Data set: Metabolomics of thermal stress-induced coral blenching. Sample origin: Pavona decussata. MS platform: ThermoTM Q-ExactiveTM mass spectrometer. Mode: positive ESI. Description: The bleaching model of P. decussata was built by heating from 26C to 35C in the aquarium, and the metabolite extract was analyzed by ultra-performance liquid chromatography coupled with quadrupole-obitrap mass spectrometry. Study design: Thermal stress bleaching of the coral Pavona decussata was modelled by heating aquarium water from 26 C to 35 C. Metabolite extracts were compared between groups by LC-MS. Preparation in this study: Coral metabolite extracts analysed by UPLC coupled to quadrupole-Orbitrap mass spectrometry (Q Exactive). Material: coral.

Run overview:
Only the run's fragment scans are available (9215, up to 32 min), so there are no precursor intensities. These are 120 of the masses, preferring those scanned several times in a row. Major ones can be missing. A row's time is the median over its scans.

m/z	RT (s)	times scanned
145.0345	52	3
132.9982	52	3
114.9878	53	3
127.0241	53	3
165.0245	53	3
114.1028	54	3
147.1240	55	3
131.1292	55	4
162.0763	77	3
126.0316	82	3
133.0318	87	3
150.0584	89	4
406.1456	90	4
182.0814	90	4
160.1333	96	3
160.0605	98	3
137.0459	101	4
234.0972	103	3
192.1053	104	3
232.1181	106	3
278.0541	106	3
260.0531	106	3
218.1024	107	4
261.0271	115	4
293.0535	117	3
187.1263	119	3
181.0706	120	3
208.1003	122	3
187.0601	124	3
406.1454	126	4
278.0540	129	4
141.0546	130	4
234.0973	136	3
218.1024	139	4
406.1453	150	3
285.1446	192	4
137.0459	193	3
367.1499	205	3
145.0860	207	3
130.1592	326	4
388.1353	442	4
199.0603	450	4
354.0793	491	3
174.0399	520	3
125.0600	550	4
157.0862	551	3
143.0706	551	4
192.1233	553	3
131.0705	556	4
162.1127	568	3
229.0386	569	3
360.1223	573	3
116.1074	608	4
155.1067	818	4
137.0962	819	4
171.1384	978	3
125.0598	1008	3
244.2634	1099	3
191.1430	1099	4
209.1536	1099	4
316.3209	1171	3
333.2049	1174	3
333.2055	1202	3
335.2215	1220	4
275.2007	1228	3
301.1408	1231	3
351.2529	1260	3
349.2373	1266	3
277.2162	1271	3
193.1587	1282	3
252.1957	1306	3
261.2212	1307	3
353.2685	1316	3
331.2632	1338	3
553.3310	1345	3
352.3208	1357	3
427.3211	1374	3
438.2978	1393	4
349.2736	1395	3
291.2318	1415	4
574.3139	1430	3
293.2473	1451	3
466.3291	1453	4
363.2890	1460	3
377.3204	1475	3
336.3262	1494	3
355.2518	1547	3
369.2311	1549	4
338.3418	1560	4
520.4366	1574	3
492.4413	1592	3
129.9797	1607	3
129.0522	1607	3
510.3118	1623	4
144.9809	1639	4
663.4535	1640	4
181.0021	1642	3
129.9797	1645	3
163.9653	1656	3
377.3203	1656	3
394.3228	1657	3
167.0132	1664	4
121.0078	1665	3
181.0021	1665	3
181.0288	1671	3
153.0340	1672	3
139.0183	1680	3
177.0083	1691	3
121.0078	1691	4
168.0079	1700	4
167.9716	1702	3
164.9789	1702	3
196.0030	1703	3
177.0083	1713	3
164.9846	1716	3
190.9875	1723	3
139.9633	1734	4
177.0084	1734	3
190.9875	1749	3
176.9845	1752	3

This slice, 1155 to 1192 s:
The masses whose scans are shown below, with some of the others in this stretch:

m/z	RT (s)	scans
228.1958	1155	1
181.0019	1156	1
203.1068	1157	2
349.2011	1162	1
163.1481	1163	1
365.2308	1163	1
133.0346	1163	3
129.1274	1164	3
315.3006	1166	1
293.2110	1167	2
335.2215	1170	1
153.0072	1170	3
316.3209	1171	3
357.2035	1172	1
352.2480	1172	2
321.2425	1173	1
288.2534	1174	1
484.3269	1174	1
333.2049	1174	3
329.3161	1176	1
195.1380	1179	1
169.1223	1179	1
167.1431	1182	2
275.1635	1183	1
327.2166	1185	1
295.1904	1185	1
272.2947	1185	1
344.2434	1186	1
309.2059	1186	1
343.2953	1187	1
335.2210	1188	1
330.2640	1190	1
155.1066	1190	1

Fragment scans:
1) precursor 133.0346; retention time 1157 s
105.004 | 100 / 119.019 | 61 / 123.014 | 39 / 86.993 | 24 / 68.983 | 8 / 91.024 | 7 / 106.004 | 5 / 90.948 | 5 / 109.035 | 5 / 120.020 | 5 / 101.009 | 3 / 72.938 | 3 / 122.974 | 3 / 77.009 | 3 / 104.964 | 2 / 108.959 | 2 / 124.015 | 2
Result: Probably not a sample metabolite as such: magnesium adduct ion, MgC3H9O4+. Estimated probability 0.97.

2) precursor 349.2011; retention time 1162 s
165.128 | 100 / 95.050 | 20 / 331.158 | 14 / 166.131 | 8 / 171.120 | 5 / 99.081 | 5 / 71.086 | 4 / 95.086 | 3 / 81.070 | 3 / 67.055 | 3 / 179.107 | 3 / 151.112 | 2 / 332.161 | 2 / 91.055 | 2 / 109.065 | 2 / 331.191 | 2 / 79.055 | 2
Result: C20H29O5+; most likely C20H28O5 as [M+H]+. No structure assigned. Estimated probability 0.76.
Assigned peaks:
- 165.128 C11H17O+
- 99.081 C6H11O+
- 95.050 C6H7O+

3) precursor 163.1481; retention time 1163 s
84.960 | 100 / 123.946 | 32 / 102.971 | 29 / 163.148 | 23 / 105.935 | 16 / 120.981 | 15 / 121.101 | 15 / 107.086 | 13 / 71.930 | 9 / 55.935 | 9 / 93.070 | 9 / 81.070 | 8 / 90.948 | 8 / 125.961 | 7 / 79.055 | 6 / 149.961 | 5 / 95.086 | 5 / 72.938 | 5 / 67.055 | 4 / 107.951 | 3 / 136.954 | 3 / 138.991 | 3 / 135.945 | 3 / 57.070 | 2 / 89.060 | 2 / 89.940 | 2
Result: Ion formula C12H19+; adduct and structure open. A better scan would help confirm this. Some main peaks are unassigned, so the spectrum may be mixed.

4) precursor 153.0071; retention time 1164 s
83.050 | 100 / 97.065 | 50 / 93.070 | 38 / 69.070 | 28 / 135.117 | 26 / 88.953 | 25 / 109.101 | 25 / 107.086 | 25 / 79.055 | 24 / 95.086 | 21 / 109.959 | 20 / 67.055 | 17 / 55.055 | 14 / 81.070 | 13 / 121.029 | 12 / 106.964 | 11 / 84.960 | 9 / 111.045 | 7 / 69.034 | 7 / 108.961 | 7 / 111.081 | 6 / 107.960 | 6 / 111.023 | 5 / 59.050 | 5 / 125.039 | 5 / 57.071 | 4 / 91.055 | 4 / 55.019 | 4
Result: Unassigned.

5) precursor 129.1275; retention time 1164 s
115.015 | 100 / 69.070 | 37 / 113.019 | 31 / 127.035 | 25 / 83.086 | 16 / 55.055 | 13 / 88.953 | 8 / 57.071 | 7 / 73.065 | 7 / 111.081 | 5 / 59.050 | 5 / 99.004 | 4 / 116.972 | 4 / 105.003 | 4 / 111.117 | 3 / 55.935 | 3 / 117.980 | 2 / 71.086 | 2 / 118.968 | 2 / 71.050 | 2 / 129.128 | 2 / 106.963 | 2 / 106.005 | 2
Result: C8H17O+; most likely C8H16O as [M+H]+. No structure assigned. Some main peaks are unassigned, so the spectrum may be mixed.

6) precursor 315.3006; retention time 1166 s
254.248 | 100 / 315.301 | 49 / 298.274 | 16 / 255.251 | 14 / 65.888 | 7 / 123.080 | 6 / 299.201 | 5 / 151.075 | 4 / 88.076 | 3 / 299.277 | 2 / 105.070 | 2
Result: C18H39N2O2+; most likely C18H38N2O2 as [M+H]+. No structure assigned. Estimated probability 0.96.
Assigned peaks:
- 315.301 C18H39N2O2+ precursor
- 298.274 C18H36NO2+
- 254.248 C16H32NO+
- 123.080 C8H11O+
Structure candidates for C18H38N2O2 [M+H]+, most likely first:
- N-[2-(2-hydroxyethylamino)ethyl]tetradecanamide, CCCCCCCCCCCCCC(=O)NCCNCCO 18%
- none of these 82%

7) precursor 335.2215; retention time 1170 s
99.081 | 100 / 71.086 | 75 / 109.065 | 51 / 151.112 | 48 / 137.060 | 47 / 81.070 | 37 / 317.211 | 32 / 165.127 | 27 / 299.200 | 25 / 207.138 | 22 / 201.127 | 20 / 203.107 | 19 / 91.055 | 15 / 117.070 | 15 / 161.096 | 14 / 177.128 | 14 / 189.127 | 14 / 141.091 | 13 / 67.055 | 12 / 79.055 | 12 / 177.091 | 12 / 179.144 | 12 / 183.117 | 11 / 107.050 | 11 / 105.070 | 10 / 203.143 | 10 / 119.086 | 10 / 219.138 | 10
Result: Ion formula C20H31O4+; adduct and structure open. Estimated probability 1.00.
Assigned peaks:
- 317.211 C20H29O3+
- 299.200 C20H27O2+
- 219.138 C14H19O2+
- 207.138 C13H19O2+
- 203.143 C14H19O+
- 203.107 C13H15O2+
- 201.127 C14H17O+
- 189.127 C13H17O+
- 183.117 C14H15+
- 179.144 C12H19O+
- 177.128 C12H17O+
- 177.091 C11H13O2+
- 165.127 C11H17O+
- 161.096 C11H13O+
- 151.112 C10H15O+
- 141.091 C8H13O2+
- 137.060 C8H9O2+
- 119.086 C9H11+
- 117.070 C9H9+
- 109.065 C7H9O+
- 107.050 C7H7O+
- 105.070 C8H9+
- 99.081 C6H11O+
- 91.055 C7H7+
- 81.070 C6H9+
- 79.055 C6H7+
- 71.086 C5H11+
- 67.055 C5H7+

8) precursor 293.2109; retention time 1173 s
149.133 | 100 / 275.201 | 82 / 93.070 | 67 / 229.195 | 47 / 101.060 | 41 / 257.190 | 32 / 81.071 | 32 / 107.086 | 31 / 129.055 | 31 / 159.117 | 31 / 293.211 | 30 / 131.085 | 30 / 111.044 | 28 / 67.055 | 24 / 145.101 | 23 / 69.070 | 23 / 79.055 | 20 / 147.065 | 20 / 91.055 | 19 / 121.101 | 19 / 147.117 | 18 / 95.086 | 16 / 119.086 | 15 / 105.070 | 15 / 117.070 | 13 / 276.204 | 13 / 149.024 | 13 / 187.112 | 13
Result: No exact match. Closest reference: FA 20:4;O ([M+H]+ 321.2424), shifted by -28.0313 (-C2H4). That gives C18H28O3 ([M+H]+). The link is tentative.
Assigned peaks:
- 293.211 C18H29O3+ precursor
- 275.201 C18H27O2+
- 257.190 C18H25O+
- 229.195 C17H25+
- 159.117 C12H15+
- 149.133 C11H17+
- 147.117 C11H15+
- 145.101 C11H13+
- 131.085 C10H11+
- 129.055 C6H9O3+
- 121.101 C9H13+
- 119.086 C9H11+
- 117.070 C9H9+
- 111.044 C6H7O2+
- 107.086 C8H11+
- 105.070 C8H9+
- 101.060 C5H9O2+
- 95.086 C7H11+
- 93.070 C7H9+
- 91.055 C7H7+
- 81.071 C6H9+
- 79.055 C6H7+
- 69.070 C5H9+
- 67.055 C5H7+

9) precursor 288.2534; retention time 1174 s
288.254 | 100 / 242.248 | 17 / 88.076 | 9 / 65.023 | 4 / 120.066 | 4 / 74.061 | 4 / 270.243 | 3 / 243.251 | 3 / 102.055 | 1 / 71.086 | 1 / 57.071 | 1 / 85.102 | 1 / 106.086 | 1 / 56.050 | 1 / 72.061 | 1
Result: Level 3: related to the [M+H]+ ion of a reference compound, CCCCCCCCCCCCNC(CO)C(=O)O, with +CH2 (+14.0157 Da). So [M+H]+ of C16H33NO3. Likely change: one more CH2 (methylated form or homolog). Treat the relationship as a lead only.
Assigned peaks:
- 288.254 C16H34NO3+ precursor
- 270.243 C16H32NO2+
- 242.248 C15H32NO+
- 120.066 C4H10NO3+
- 102.055 C4H8NO2+
- 88.076 C4H10NO+
- 85.102 C6H13+
- 74.061 C3H8NO+
- 71.086 C5H11+
- 57.071 C4H9+
- 56.050 C3H6N+

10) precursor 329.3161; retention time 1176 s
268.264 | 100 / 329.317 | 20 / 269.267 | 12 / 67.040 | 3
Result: Ion formula C19H41N2O2+; adduct and structure open. Estimated probability 0.96.
Assigned peaks:
- 329.317 C19H41N2O2+ precursor
- 268.264 C17H34NO+
Structure candidates for C19H40N2O2 [M+H]+, most likely first:
- N,N-dimethyl-3-(tetradecanoylamino)propan-1-amine oxide, CCCCCCCCCCCCCC(=O)NCCC[N+](C)(C)[O-] 35%
- N-[2-(2-hydroxyethylamino)ethyl]pentadecanamide, CCCCCCCCCCCCCCC(=O)NCCNCCO 3%
- none of these 62%

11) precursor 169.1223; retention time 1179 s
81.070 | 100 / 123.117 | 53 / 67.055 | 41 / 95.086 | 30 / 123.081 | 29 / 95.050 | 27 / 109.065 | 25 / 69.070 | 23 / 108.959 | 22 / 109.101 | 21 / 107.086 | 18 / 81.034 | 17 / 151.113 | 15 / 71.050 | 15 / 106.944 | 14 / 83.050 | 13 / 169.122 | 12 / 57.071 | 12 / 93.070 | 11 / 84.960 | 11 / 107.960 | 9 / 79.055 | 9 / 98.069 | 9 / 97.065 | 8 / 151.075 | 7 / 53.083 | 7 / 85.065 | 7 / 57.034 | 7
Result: Ion formula C10H17O2+; adduct and structure open. Estimated probability 1.00.
Assigned peaks:
- 169.122 C10H17O2+ precursor
- 151.113 C10H15O+
- 123.117 C9H15+
- 123.081 C8H11O+
- 109.101 C8H13+
- 109.065 C7H9O+
- 107.086 C8H11+
- 97.065 C6H9O+
- 95.086 C7H11+
- 95.050 C6H7O+
- 93.070 C7H9+
- 85.065 C5H9O+
- 83.050 C5H7O+
- 81.070 C6H9+
- 81.034 C5H5O+
- 79.055 C6H7+
- 71.050 C4H7O+
- 69.070 C5H9+
- 67.055 C5H7+
- 57.071 C4H9+
- 57.034 C3H5O+

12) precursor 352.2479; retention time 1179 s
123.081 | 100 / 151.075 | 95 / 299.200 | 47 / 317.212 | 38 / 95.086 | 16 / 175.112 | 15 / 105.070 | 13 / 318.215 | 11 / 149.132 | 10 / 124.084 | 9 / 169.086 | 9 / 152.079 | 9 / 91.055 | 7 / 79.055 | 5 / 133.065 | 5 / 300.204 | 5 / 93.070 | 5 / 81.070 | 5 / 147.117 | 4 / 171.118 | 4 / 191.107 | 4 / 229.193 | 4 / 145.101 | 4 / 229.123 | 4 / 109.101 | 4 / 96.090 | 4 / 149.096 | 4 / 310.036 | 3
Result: C20H34NO4+; most likely C20H30O4 as [M+NH4]+. No structure assigned. Estimated probability 0.91.
Assigned peaks:
- 317.212 C20H29O3+
- 299.200 C20H27O2+
- 191.107 C12H15O2+
- 175.112 C12H15O+
- 169.086 C9H13O3+
- 151.075 C9H11O2+
- 149.132 C11H17+
- 147.117 C11H15+
- 133.065 C9H9O+
- 123.081 C8H11O+
- 105.070 C8H9+
- 95.086 C7H11+
- 93.070 C7H9+
- 91.055 C7H7+
- 81.070 C6H9+
- 79.055 C6H7+

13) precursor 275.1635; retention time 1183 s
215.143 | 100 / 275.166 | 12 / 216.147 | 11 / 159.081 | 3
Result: C17H23O3+; most likely C17H22O3 as [M+H]+. No structure assigned. Estimated probability 0.92.
Assigned peaks:
- 275.166 C17H23O3+ precursor
- 215.143 C15H19O+

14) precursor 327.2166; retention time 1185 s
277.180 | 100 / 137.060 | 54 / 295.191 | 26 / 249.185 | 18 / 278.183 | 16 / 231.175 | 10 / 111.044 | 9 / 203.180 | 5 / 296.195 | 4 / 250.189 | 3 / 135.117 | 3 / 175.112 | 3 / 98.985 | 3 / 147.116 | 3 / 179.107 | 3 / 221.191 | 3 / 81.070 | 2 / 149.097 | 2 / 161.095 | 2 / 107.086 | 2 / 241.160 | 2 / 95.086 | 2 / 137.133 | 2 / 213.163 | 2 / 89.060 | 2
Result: C18H31O5+; most likely C18H30O5 as [M+H]+. No structure assigned. Estimated probability 0.96.
Assigned peaks:
- 295.191 C17H27O4+
- 277.180 C17H25O3+
- 249.185 C16H25O2+
- 231.175 C16H23O+
- 203.180 C15H23+
- 137.060 C8H9O2+
- 111.044 C6H7O2+
Structure candidates for C18H30O5 [M+H]+, most likely first:
- 11-(2-methoxy-3,4-dimethyl-5-oxofuran-2-yl)undecanoic acid, COC1(CCCCCCCCCCC(=O)O)OC(=O)C(C)=C1C 41%
- COC(=O)CCCCCCCCCCC1(O)OC(=O)C(C)=C1C 11%
- none of these 48%

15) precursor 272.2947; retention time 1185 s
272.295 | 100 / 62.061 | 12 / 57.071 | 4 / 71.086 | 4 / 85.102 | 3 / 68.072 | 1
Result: Ion formula C17H38NO+; adduct and structure open. Estimated probability 1.00.
Assigned peaks:
- 272.295 C17H38NO+ precursor
- 85.102 C6H13+
- 71.086 C5H11+
- 62.061 C2H8NO+
- 57.071 C4H9+

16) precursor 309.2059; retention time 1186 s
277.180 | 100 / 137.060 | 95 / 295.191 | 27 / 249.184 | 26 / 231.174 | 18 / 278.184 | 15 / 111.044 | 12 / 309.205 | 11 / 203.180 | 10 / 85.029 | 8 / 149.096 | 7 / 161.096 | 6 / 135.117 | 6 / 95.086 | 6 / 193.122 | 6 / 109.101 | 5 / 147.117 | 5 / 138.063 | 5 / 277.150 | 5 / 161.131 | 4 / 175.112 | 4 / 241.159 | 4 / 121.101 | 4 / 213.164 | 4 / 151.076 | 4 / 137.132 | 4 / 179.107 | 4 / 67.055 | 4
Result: Comes out with scan 14, and the two masses fit one molecule, C18H30O5, as [M+H]+ there and [M+H-H2O]+ here. So this ion is probably C18H29O4+.
Assigned peaks:
- 309.205 C18H29O4+ precursor
- 295.191 C17H27O4+
- 277.180 C17H25O3+
- 241.159 C17H21O+
- 231.174 C16H23O+
- 213.164 C16H21+
- 203.180 C15H23+
- 193.122 C12H17O2+
- 175.112 C12H15O+
- 161.096 C11H13O+
- 151.076 C9H11O2+
- 149.096 C10H13O+
- 147.117 C11H15+
- 137.060 C8H9O2+
- 135.117 C10H15+
- 121.101 C9H13+
- 111.044 C6H7O2+
- 109.101 C8H13+
- 95.086 C7H11+
- 85.029 C4H5O2+

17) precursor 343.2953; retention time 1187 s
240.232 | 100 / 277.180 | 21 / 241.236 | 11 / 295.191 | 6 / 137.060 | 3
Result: Ion formula C19H39N2O3+; adduct and structure open. Estimated probability 1.00. Likely class: Carboxylic acids and derivatives.
Assigned peaks:
- 240.232 C15H30NO+

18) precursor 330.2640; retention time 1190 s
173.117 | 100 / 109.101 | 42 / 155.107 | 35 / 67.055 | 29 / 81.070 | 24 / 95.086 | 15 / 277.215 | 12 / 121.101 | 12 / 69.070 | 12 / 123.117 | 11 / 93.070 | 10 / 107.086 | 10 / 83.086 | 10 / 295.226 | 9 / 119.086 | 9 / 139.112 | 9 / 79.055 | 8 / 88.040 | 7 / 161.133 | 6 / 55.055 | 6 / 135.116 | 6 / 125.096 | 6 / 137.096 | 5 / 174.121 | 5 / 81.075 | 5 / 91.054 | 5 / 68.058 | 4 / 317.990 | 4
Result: C18H36NO4+; most likely C18H32O4 as [M+NH4]+. No structure assigned. Estimated probability 0.94.
Assigned peaks:
- 173.117 C9H17O3+
- 161.133 C12H17+
- 155.107 C9H15O2+
- 139.112 C9H15O+
- 137.096 C9H13O+
- 125.096 C8H13O+
- 123.117 C9H15+
- 121.101 C9H13+
- 119.086 C9H11+
- 109.101 C8H13+
- 107.086 C8H11+
- 95.086 C7H11+
- 93.070 C7H9+
- 91.054 C7H7+
- 83.086 C6H11+
- 81.070 C6H9+
- 79.055 C6H7+
- 69.070 C5H9+
- 67.055 C5H7+
- 55.055 C4H7+

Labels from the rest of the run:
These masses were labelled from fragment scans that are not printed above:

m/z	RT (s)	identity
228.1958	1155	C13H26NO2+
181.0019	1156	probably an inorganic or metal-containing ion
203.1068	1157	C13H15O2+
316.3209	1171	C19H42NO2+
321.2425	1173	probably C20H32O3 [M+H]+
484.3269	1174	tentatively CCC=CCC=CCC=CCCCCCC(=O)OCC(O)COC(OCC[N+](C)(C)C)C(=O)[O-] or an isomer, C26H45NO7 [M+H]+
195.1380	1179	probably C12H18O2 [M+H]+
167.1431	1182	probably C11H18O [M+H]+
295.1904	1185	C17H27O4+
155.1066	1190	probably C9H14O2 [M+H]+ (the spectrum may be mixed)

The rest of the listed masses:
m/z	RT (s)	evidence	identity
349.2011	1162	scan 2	probably C20H28O5 [M+H]+
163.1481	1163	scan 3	probably C12H19+ (the spectrum may be mixed)
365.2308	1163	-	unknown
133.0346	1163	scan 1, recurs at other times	probably a magnesium adduct ion (perhaps background, or a peak's tail)
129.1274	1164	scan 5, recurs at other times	probably C8H16O [M+H]+ (the spectrum may be mixed) (perhaps background, or a peak's tail)
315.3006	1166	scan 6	probably C18H38N2O2 [M+H]+
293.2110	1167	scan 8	probably C18H28O3 [M+H]+
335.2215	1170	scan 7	C20H31O4+
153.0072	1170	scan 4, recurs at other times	unknown (perhaps background, or a peak's tail)
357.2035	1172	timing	probably [M+Na]+ of the molecule that gives 352.2480 (C20H30O4)
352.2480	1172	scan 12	probably C20H30O4 [M+NH4]+
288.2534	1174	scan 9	probably C16H33NO3 [M+H]+
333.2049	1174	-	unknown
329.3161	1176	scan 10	C19H41N2O2+
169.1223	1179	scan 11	C10H17O2+
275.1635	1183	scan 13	probably C17H22O3 [M+H]+
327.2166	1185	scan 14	probably C18H30O5 [M+H]+
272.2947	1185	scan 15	C17H38NO+
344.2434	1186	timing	probably [M+NH4]+ of the molecule that gives 327.2166 (C18H30O5)
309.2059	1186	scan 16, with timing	probably [M+H-H2O]+ of the molecule that gives 327.2166 (C18H30O5)
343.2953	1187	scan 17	C19H39N2O3+
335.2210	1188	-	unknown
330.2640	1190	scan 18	probably C18H32O4 [M+NH4]+

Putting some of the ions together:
- At 1172 s, 2 masses probably come from one molecule, C20H30O4: 352.2480 [M+NH4]+ and 357.2035 [M+Na]+.
- At 1185 s, 3 masses probably come from one molecule, C18H30O5: 327.2166 [M+H]+, 344.2434 [M+NH4]+ and 309.2059 [M+H-H2O]+.